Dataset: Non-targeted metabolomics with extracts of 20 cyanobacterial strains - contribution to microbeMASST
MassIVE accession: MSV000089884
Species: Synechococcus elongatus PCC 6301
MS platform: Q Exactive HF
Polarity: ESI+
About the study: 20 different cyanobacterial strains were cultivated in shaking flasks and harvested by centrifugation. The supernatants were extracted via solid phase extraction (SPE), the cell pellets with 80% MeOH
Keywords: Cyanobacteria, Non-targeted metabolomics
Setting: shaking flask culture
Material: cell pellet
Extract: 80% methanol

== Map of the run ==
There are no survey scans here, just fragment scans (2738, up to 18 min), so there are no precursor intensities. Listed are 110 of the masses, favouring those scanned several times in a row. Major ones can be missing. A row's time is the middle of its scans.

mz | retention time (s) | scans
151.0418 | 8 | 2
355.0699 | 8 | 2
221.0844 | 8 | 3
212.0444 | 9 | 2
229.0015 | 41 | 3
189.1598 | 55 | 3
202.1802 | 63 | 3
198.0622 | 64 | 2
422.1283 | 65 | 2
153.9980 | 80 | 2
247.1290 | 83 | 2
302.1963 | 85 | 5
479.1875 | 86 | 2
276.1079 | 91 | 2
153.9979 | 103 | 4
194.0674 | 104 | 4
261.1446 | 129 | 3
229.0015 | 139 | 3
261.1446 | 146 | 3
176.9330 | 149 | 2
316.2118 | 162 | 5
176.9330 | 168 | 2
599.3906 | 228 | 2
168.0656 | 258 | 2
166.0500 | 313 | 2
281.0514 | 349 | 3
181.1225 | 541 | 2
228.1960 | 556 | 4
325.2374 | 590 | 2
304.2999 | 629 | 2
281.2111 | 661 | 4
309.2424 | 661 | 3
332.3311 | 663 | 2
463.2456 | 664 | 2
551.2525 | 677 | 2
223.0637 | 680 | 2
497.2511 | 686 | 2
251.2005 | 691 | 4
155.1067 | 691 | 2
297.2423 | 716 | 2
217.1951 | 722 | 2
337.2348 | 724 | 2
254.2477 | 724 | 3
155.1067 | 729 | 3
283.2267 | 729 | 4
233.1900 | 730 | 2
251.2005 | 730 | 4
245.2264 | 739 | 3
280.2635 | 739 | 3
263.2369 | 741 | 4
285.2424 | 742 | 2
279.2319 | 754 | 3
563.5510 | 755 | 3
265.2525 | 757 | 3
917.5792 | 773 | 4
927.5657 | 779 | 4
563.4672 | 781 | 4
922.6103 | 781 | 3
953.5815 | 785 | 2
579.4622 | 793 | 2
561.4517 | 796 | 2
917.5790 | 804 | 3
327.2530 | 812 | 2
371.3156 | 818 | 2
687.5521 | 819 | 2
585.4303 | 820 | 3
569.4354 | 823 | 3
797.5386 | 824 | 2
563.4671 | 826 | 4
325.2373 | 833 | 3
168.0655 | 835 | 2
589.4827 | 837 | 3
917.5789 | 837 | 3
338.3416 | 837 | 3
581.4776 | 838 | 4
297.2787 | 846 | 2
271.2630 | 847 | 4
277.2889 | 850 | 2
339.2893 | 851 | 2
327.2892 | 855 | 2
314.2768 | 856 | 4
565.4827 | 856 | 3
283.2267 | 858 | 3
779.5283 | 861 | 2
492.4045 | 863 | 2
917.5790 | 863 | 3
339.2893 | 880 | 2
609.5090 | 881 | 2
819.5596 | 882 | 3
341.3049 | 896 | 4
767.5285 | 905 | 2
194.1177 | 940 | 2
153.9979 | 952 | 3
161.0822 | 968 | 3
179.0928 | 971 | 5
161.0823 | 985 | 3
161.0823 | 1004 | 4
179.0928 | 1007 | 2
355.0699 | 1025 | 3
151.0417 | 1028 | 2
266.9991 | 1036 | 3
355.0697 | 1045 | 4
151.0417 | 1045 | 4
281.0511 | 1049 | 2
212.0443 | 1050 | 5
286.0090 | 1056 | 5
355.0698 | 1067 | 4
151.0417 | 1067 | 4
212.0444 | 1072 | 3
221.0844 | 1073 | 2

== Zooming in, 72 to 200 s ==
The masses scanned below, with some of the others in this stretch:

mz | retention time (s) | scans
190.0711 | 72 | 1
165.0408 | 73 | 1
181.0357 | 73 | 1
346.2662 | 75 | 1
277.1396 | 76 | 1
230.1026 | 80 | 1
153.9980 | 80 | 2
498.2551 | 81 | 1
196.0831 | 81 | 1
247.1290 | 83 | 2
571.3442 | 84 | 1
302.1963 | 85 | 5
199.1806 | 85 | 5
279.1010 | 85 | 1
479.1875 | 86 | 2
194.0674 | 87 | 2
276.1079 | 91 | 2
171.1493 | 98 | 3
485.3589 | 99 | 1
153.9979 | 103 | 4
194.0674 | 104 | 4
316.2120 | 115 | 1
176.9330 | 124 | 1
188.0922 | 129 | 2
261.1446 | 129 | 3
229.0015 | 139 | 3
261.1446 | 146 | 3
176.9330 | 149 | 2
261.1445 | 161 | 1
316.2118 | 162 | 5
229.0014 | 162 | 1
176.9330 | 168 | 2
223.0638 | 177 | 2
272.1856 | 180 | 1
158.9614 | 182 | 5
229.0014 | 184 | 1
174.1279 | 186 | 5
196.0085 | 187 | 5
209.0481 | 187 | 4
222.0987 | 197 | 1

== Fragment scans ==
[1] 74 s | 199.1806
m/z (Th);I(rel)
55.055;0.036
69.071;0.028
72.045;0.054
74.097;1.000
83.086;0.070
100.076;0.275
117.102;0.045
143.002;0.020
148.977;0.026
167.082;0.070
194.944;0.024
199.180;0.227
C11H23N2O+; most likely C11H22N2O as [M+H]+. No structure assigned. Estimated probability 0.95.
Structure candidates for C11H22N2O [M+H]+, most likely first: 0.20 3-cyclohexyl-1,1-diethylurea, CCN(CC)C(=O)NC1CCCCC1 | 0.80 something else
Annotated peaks: 72.045 C3H6NO+ | 74.097 C4H12N+ | 83.086 C6H11+ | 100.076 C5H10NO+ loss of C6H13N | 117.102 C5H13N2O+ loss of C6H10 | 199.180 C11H23N2O+ precursor

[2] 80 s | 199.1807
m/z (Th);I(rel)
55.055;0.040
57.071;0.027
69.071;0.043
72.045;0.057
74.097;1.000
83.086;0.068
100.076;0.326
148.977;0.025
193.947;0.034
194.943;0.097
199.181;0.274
C11H23N2O+; most likely C11H22N2O as [M+H]+. No structure assigned. Estimated probability 0.95.
Structure candidates for C11H22N2O [M+H]+, most likely first: 0.20 3-cyclohexyl-1,1-diethylurea, CCN(CC)C(=O)NC1CCCCC1 | 0.80 something else
Annotated peaks: 55.055 C4H7+ | 69.071 C5H9+ | 72.045 C3H6NO+ | 74.097 C4H12N+ | 83.086 C6H11+ | 100.076 C5H10NO+ loss of C6H13N | 199.181 C11H23N2O+ precursor

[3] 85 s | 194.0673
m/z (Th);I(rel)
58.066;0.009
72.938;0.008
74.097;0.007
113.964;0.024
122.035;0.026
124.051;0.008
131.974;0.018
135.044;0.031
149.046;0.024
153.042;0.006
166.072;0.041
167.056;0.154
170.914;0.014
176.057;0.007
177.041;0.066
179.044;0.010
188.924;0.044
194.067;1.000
C7H8N5O2+; most likely C7H7N5O2 as [M+H]+. No structure assigned. Estimated probability 0.98. Class: Pteridines and derivatives.
Annotated peaks: 122.035 C5H4N3O+ loss of C2H4N2O | 124.051 C5H6N3O+ loss of C2H2N2O | 149.046 C6H5N4O+ loss of CH3NO | 153.042 C5H5N4O2+ loss of C2H3N | 166.072 C6H8N5O+ loss of CO | 167.056 C6H7N4O2+ loss of HCN | 176.057 C7H6N5O+ loss of H2O | 177.041 C7H5N4O2+ loss of NH3 | 194.067 C7H8N5O2+ precursor

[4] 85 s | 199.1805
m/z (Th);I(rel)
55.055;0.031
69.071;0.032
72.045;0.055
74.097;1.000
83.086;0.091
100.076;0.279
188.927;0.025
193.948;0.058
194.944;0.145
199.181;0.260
C11H23N2O+; most likely C11H22N2O as [M+H]+. No structure assigned. Estimated probability 0.95. Class: Organic carbonic acids and derivatives.
Structure candidates for C11H22N2O [M+H]+, most likely first: 0.20 3-cyclohexyl-1,1-diethylurea, CCN(CC)C(=O)NC1CCCCC1 | 0.80 something else
Annotated peaks: 72.045 C3H6NO+ | 74.097 C4H12N+ | 83.086 C6H11+ | 100.076 C5H10NO+ loss of C6H13N | 199.181 C11H23N2O+ precursor

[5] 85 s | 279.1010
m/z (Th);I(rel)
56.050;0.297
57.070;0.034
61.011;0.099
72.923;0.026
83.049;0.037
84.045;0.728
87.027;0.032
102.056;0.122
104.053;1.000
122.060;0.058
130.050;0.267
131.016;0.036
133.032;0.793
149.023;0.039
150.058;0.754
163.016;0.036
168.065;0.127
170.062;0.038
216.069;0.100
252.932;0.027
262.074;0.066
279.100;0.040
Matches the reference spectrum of gamma-Glutamylmethionine. Formula C10H18N2O5S, ion [M+H]+, structure CSCCC(N=C(O)CCC(N)C(=O)O)C(=O)O. (Carboxylic acids and derivatives).
Annotated peaks: 56.050 C3H6N+ | 61.011 C2H5S+ | 84.045 C4H6NO+ | 87.027 C4H7S+ | 102.056 C4H8NO2+ (*CCC(N)C(=O)O) | 104.053 C4H10NS+ | 122.060 C7H8NO+ | 130.050 C5H8NO3+ | 131.016 C5H7O2S+ | 133.032 C5H9O2S+ (*C(CCSC)C(=O)O) | 150.058 C5H12NO2S+ | 168.065 C8H10NO3+ | 216.069 C9H14NO3S+ loss of CH5NO2 | 279.100 C10H19N2O5S+ precursor

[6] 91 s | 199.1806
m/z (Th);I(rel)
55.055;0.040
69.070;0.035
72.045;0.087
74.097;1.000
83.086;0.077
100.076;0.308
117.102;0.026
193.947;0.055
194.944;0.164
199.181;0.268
C11H23N2O+; most likely C11H22N2O as [M+H]+. No structure assigned. Estimated probability 0.95. Class: Organic carbonic acids and derivatives.
Structure candidates for C11H22N2O [M+H]+, most likely first: 0.20 3-cyclohexyl-1,1-diethylurea, CCN(CC)C(=O)NC1CCCCC1 | 0.80 something else
Annotated peaks: 55.055 C4H7+ | 72.045 C3H6NO+ | 74.097 C4H12N+ | 83.086 C6H11+ | 100.076 C5H10NO+ loss of C6H13N | 199.181 C11H23N2O+ precursor

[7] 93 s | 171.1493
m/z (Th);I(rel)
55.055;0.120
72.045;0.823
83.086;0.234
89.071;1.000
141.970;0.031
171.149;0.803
C9H19N2O+; most likely C9H18N2O as [M+H]+. No structure assigned. Estimated probability 0.90.
Structure candidates for C9H18N2O [M+H]+, most likely first: 0.28 3-Cyclohexyl-1,1-dimethylurea, CN(C)C(=O)NC1CCCCC1 | 0.72 something else
Annotated peaks: 55.055 C4H7+ | 72.045 C3H6NO+ loss of C6H13N | 83.086 C6H11+ loss of C3H8N2O | 89.071 C3H9N2O+ loss of C6H10 | 171.149 C9H19N2O+ precursor

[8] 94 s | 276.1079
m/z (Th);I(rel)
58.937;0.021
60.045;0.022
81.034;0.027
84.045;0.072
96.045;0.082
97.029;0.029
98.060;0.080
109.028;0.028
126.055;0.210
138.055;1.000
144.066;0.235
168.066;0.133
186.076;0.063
[M+H-H2O]+ of C11H19NO8, probably N-Acetylmuramic Acid, CC(=O)NC1C(O)OC(CO)C(O)C1OC(C)C(=O)O. Estimated probability 0.77. Class: Organooxygen compounds.
Structure candidates, most likely first: 0.77 N-Acetylmuramic Acid, CC(=O)NC1C(O)OC(CO)C(O)C1OC(C)C(=O)O as [M+H-H2O]+ | 0.13 CC(O)=NC1C2OCC(O2)C(O)C1OC(C)C(=O)O as [M+H]+ | 0.10 something else
Annotated peaks: 84.045 C4H6NO+ | 96.045 C5H6NO+ | 98.060 C5H8NO+ | 126.055 C6H8NO2+ | 138.055 C7H8NO2+ | 144.066 C6H10NO3+ | 168.066 C8H10NO3+ | 186.076 C8H12NO4+ loss of C3H6O3

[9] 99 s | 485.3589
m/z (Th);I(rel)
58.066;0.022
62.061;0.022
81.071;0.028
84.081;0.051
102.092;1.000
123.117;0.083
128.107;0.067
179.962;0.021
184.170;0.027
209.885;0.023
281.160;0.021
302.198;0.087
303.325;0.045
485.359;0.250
[M+H]+ of C26H48N2O6, probably CC1(C)CC(OC(=O)CCC(=O)OC2CC(C)(C)N(CCO)C(C)(C)C2)CC(C)(C)N1CCO. Estimated probability 0.72. Class: Piperidines.
Structure candidates for C26H48N2O6 [M+H]+, most likely first: 0.72 CC1(C)CC(OC(=O)CCC(=O)OC2CC(C)(C)N(CCO)C(C)(C)C2)CC(C)(C)N1CCO | 0.04 CCON1C(C)(C)CC(OC(=O)CCC(=O)OC2CC(C)(C)N(OCC)C(C)(C)C2)CC1(C)C | 0.24 something else
Annotated peaks: 84.081 C5H10N+ tetrahydropyridinium (piperidine type) | 102.092 C5H12NO+ | 123.117 C9H15+ | 128.107 C7H14NO+ | 302.198 C15H28NO5+ (*OC(=O)CCC(=O)OC1CC(C)(C)N(CCO)C(C)(C)C1) | 485.359 C26H49N2O6+ precursor

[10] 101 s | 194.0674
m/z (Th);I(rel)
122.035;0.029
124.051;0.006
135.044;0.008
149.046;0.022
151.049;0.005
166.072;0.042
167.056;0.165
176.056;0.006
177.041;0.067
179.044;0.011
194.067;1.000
C7H8N5O2+; most likely C7H7N5O2 as [M+H]+. No structure assigned. Estimated probability 1.00. Class: Pteridines and derivatives.
Structure candidates for C7H7N5O2 [M+H]+, most likely first: 0.43 6-(hydroxymethyl)-2-imino-1H-pteridin-4-ol, N=c1nc(O)c2nc(CO)cnc2[nH]1 | 0.08 2-amino-3-methyl-5H-pteridine-4,6-dione, Cn1c(N)nc2ncc(=O)[nH]c2c1=O | 0.05 2-amino-7-methyl-3,5-dihydropteridine-4,6-dione, Cc1nc2[nH]c(=N)nc(O)c2[nH]c1=O | 0.03 2-amino-3-methyl-8H-pteridine-4,7-dione, Cn1c(N)nc2[nH]c(=O)cnc2c1=O | 0.41 something else
Annotated peaks: 122.035 C5H4N3O+ loss of C2H4N2O | 149.046 C6H5N4O+ loss of CH3NO | 166.072 C6H8N5O+ loss of CO | 167.056 C6H7N4O2+ loss of HCN | 177.041 C7H5N4O2+ loss of NH3 | 194.067 C7H8N5O2+ precursor

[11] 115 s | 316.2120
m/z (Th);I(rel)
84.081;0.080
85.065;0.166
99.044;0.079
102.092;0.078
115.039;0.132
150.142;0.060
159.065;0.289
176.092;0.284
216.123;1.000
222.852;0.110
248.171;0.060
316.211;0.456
[M+H]+ of C16H29NO5; best candidate, uncertain: COC(=O)CCC(=O)OCCN1C(C)(C)CC(O)CC1(C)C. Estimated probability 0.64.
Structure candidates for C16H29NO5 [M+H]+, most likely first: 0.64 COC(=O)CCC(=O)OCCN1C(C)(C)CC(O)CC1(C)C | 0.06 C=C(CC(=O)OC)OOCCN1C(C)(C)CC(O)CC1(C)C | 0.03 COC(=O)CCC(=O)OCCN1C(C)(C)CCC(O)C1(C)C | 0.27 something else
Annotated peaks: 84.081 C5H10N+ | 85.065 C5H9O+ | 99.044 C5H7O2+ | 102.092 C5H12NO+ | 115.039 C5H7O3+ | 159.065 C7H11O4+ | 176.092 C7H14NO4+ | 216.123 C10H18NO4+ | 316.211 C16H30NO5+ precursor

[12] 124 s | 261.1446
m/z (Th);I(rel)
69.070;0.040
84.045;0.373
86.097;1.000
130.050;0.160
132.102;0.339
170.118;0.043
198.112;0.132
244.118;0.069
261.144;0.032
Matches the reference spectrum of gamma-Glutamylleucine. Formula C11H20N2O5, ion [M+H]+, structure CC(C)CC(NC(=O)CCC(N)C(=O)O)C(=O)O. A positional isomer or stereoisomer could give the same spectrum. Compound class: Organic acids and derivatives / Carboxylic acids and derivatives.
Annotated peaks: 84.045 C4H6NO+ | 86.097 C5H12N+ | 130.050 C5H8NO3+ | 132.102 C6H14NO2+ | 170.118 C9H16NO2+ loss of C2H5NO3 | 198.112 C10H16NO3+ loss of CH5NO2 | 244.118 C11H18NO5+ loss of NH3 | 261.144 C11H21N2O5+ precursor

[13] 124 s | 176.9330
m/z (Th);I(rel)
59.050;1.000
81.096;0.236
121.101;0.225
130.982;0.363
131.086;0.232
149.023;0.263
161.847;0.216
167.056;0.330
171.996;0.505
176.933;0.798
No confident formula. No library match.

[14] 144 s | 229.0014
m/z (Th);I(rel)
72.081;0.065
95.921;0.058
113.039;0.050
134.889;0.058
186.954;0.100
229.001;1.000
Likely inorganic or metal-containing ion. Estimated probability 0.65.

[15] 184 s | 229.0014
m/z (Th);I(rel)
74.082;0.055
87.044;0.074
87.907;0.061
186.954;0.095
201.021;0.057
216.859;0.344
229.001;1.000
Likely inorganic or metal-containing ion. Estimated probability 0.65.

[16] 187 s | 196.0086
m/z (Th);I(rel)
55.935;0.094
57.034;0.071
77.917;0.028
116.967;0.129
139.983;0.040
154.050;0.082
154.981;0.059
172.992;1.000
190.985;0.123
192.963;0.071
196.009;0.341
Likely inorganic or metal-containing ion. Estimated probability 0.80.

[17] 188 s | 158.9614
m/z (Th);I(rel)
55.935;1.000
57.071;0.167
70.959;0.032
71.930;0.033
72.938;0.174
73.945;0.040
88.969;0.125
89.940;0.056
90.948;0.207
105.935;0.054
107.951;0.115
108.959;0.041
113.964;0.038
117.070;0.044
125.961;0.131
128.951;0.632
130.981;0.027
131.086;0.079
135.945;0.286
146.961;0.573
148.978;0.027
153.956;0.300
Likely salt cluster ion. Estimated probability 0.80.

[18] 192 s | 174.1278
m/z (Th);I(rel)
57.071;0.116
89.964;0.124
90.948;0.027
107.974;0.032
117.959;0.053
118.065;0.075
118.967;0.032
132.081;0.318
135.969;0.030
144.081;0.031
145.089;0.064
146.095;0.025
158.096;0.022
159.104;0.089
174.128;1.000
[M+H]+ of C12H15N; best candidate, uncertain: 2,2,4-Trimethyl-1,2-dihydroquinoline, CC1=CC(C)(C)Nc2ccccc21. Estimated probability 0.61.
Structure candidates for C12H15N [M+H]+, most likely first: 0.61 2,2,4-Trimethyl-1,2-dihydroquinoline, CC1=CC(C)(C)Nc2ccccc21 | 0.06 3-tert-butyl-1H-indole, CC(C)(C)c1c[nH]c2ccccc12 | 0.04 2-tert-butyl-3H-indole, CC(C)(C)C1=Nc2ccccc2C1 | 0.29 something else
Annotated peaks: 57.071 C4H9+ | 118.065 C8H8N+ loss of C4H8 | 132.081 C9H10N+ loss of C3H6 | 144.081 C10H10N+ loss of C2H6 | 145.089 C10H11N+• | 158.096 C11H12N+ loss of CH4 | 159.104 C11H13N+• | 174.128 C12H16N+ precursor

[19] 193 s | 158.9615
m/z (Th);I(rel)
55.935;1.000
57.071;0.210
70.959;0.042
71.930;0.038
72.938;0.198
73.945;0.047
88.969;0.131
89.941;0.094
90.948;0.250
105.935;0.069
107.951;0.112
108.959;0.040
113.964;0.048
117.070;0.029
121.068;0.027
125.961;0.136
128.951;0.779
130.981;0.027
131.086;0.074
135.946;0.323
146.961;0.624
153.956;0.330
Likely salt cluster ion. Estimated probability 0.80.

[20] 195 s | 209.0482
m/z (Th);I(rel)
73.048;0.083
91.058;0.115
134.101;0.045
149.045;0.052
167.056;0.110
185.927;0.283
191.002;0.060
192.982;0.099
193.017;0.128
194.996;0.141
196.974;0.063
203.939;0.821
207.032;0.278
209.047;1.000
Likely inorganic or metal-containing ion. A better scan would help confirm this. Estimated probability 0.78.

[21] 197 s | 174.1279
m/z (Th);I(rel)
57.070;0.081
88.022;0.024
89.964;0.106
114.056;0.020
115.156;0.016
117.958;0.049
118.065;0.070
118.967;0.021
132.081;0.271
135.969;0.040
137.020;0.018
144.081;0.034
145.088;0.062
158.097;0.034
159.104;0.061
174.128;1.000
[M+H]+ of C12H15N; best candidate, uncertain: 2,2,4-Trimethyl-1,2-dihydroquinoline, CC1=CC(C)(C)Nc2ccccc21. Estimated probability 0.60.
Structure candidates for C12H15N [M+H]+, most likely first: 0.60 2,2,4-Trimethyl-1,2-dihydroquinoline, CC1=CC(C)(C)Nc2ccccc21 | 0.06 3-tert-butyl-1H-indole, CC(C)(C)c1c[nH]c2ccccc12 | 0.04 2-tert-butyl-3H-indole, CC(C)(C)C1=Nc2ccccc2C1 | 0.30 something else
Annotated peaks: 57.070 C4H9+ | 118.065 C8H8N+ loss of C4H8 | 132.081 C9H10N+ loss of C3H6 | 144.081 C10H10N+ loss of C2H6 | 145.088 C10H11N+• | 158.097 C11H12N+ loss of CH4 | 159.104 C11H13N+• | 174.128 C12H16N+ precursor

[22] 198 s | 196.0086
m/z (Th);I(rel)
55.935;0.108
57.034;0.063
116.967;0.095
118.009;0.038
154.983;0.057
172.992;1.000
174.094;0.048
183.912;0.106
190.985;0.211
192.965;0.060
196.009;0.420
Likely inorganic or metal-containing ion. Estimated probability 0.80.

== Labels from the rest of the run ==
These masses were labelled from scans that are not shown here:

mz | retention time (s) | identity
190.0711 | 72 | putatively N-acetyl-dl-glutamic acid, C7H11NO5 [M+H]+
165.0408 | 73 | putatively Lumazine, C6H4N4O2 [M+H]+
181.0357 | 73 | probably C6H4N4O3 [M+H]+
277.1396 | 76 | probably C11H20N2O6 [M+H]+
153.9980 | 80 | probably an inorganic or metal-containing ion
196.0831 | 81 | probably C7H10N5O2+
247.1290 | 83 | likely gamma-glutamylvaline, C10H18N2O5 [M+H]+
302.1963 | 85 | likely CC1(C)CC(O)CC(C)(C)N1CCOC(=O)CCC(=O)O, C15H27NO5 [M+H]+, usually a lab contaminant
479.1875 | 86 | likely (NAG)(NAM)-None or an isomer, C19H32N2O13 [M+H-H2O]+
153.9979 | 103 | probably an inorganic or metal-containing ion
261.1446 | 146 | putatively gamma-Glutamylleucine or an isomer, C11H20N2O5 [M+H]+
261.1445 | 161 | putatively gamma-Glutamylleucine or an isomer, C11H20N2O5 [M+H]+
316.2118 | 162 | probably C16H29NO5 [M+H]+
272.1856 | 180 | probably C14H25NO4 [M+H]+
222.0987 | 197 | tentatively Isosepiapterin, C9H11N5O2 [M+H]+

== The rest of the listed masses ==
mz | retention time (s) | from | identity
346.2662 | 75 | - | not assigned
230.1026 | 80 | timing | probably [M+H-NH3]+ of the molecule that gives 247.1290 (likely gamma-glutamylvaline)
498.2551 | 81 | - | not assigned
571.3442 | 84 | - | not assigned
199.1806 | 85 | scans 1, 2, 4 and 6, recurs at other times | probably C11H22N2O [M+H]+ (perhaps background, or a peak's tail)
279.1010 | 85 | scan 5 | putatively gamma-Glutamylmethionine, C10H18N2O5S [M+H]+
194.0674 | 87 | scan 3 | probably C7H7N5O2 [M+H]+
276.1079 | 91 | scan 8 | likely N-Acetylmuramic Acid, C11H19NO8 [M+H-H2O]+
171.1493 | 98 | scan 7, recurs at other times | probably C9H18N2O [M+H]+ (perhaps background, or a peak's tail)
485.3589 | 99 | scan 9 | likely CC1(C)CC(OC(=O)CCC(=O)OC2CC(C)(C)N(CCO)C(C)(C)C2)CC(C)(C)N1CCO, C26H48N2O6 [M+H]+, usually a lab contaminant
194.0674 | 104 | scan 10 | probably C7H7N5O2 [M+H]+
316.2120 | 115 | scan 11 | tentatively COC(=O)CCC(=O)OCCN1C(C)(C)CC(O)CC1(C)C, C16H29NO5 [M+H]+, usually a lab contaminant
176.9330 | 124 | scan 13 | not assigned
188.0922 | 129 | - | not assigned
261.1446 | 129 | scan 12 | putatively gamma-Glutamylleucine or an isomer, C11H20N2O5 [M+H]+
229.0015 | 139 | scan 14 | probably an inorganic or metal-containing ion
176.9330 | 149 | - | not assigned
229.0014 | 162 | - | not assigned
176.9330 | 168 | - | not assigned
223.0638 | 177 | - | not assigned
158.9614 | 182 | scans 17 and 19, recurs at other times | probably a salt cluster ion (perhaps background, or a peak's tail)
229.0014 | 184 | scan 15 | probably an inorganic or metal-containing ion
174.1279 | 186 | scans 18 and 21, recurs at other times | tentatively 2,2,4-Trimethyl-1,2-dihydroquinoline, C12H15N [M+H]+, usually a lab contaminant (perhaps background, or a peak's tail)
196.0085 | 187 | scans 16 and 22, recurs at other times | probably an inorganic or metal-containing ion (perhaps background, or a peak's tail)
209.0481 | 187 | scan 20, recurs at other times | probably an inorganic or metal-containing ion (perhaps background, or a peak's tail)

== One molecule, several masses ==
- At 83 s, 2 masses probably come from one molecule, likely gamma-glutamylvaline (C10H18N2O5): 247.1290 [M+H]+ and 230.1026 [M+H-NH3]+.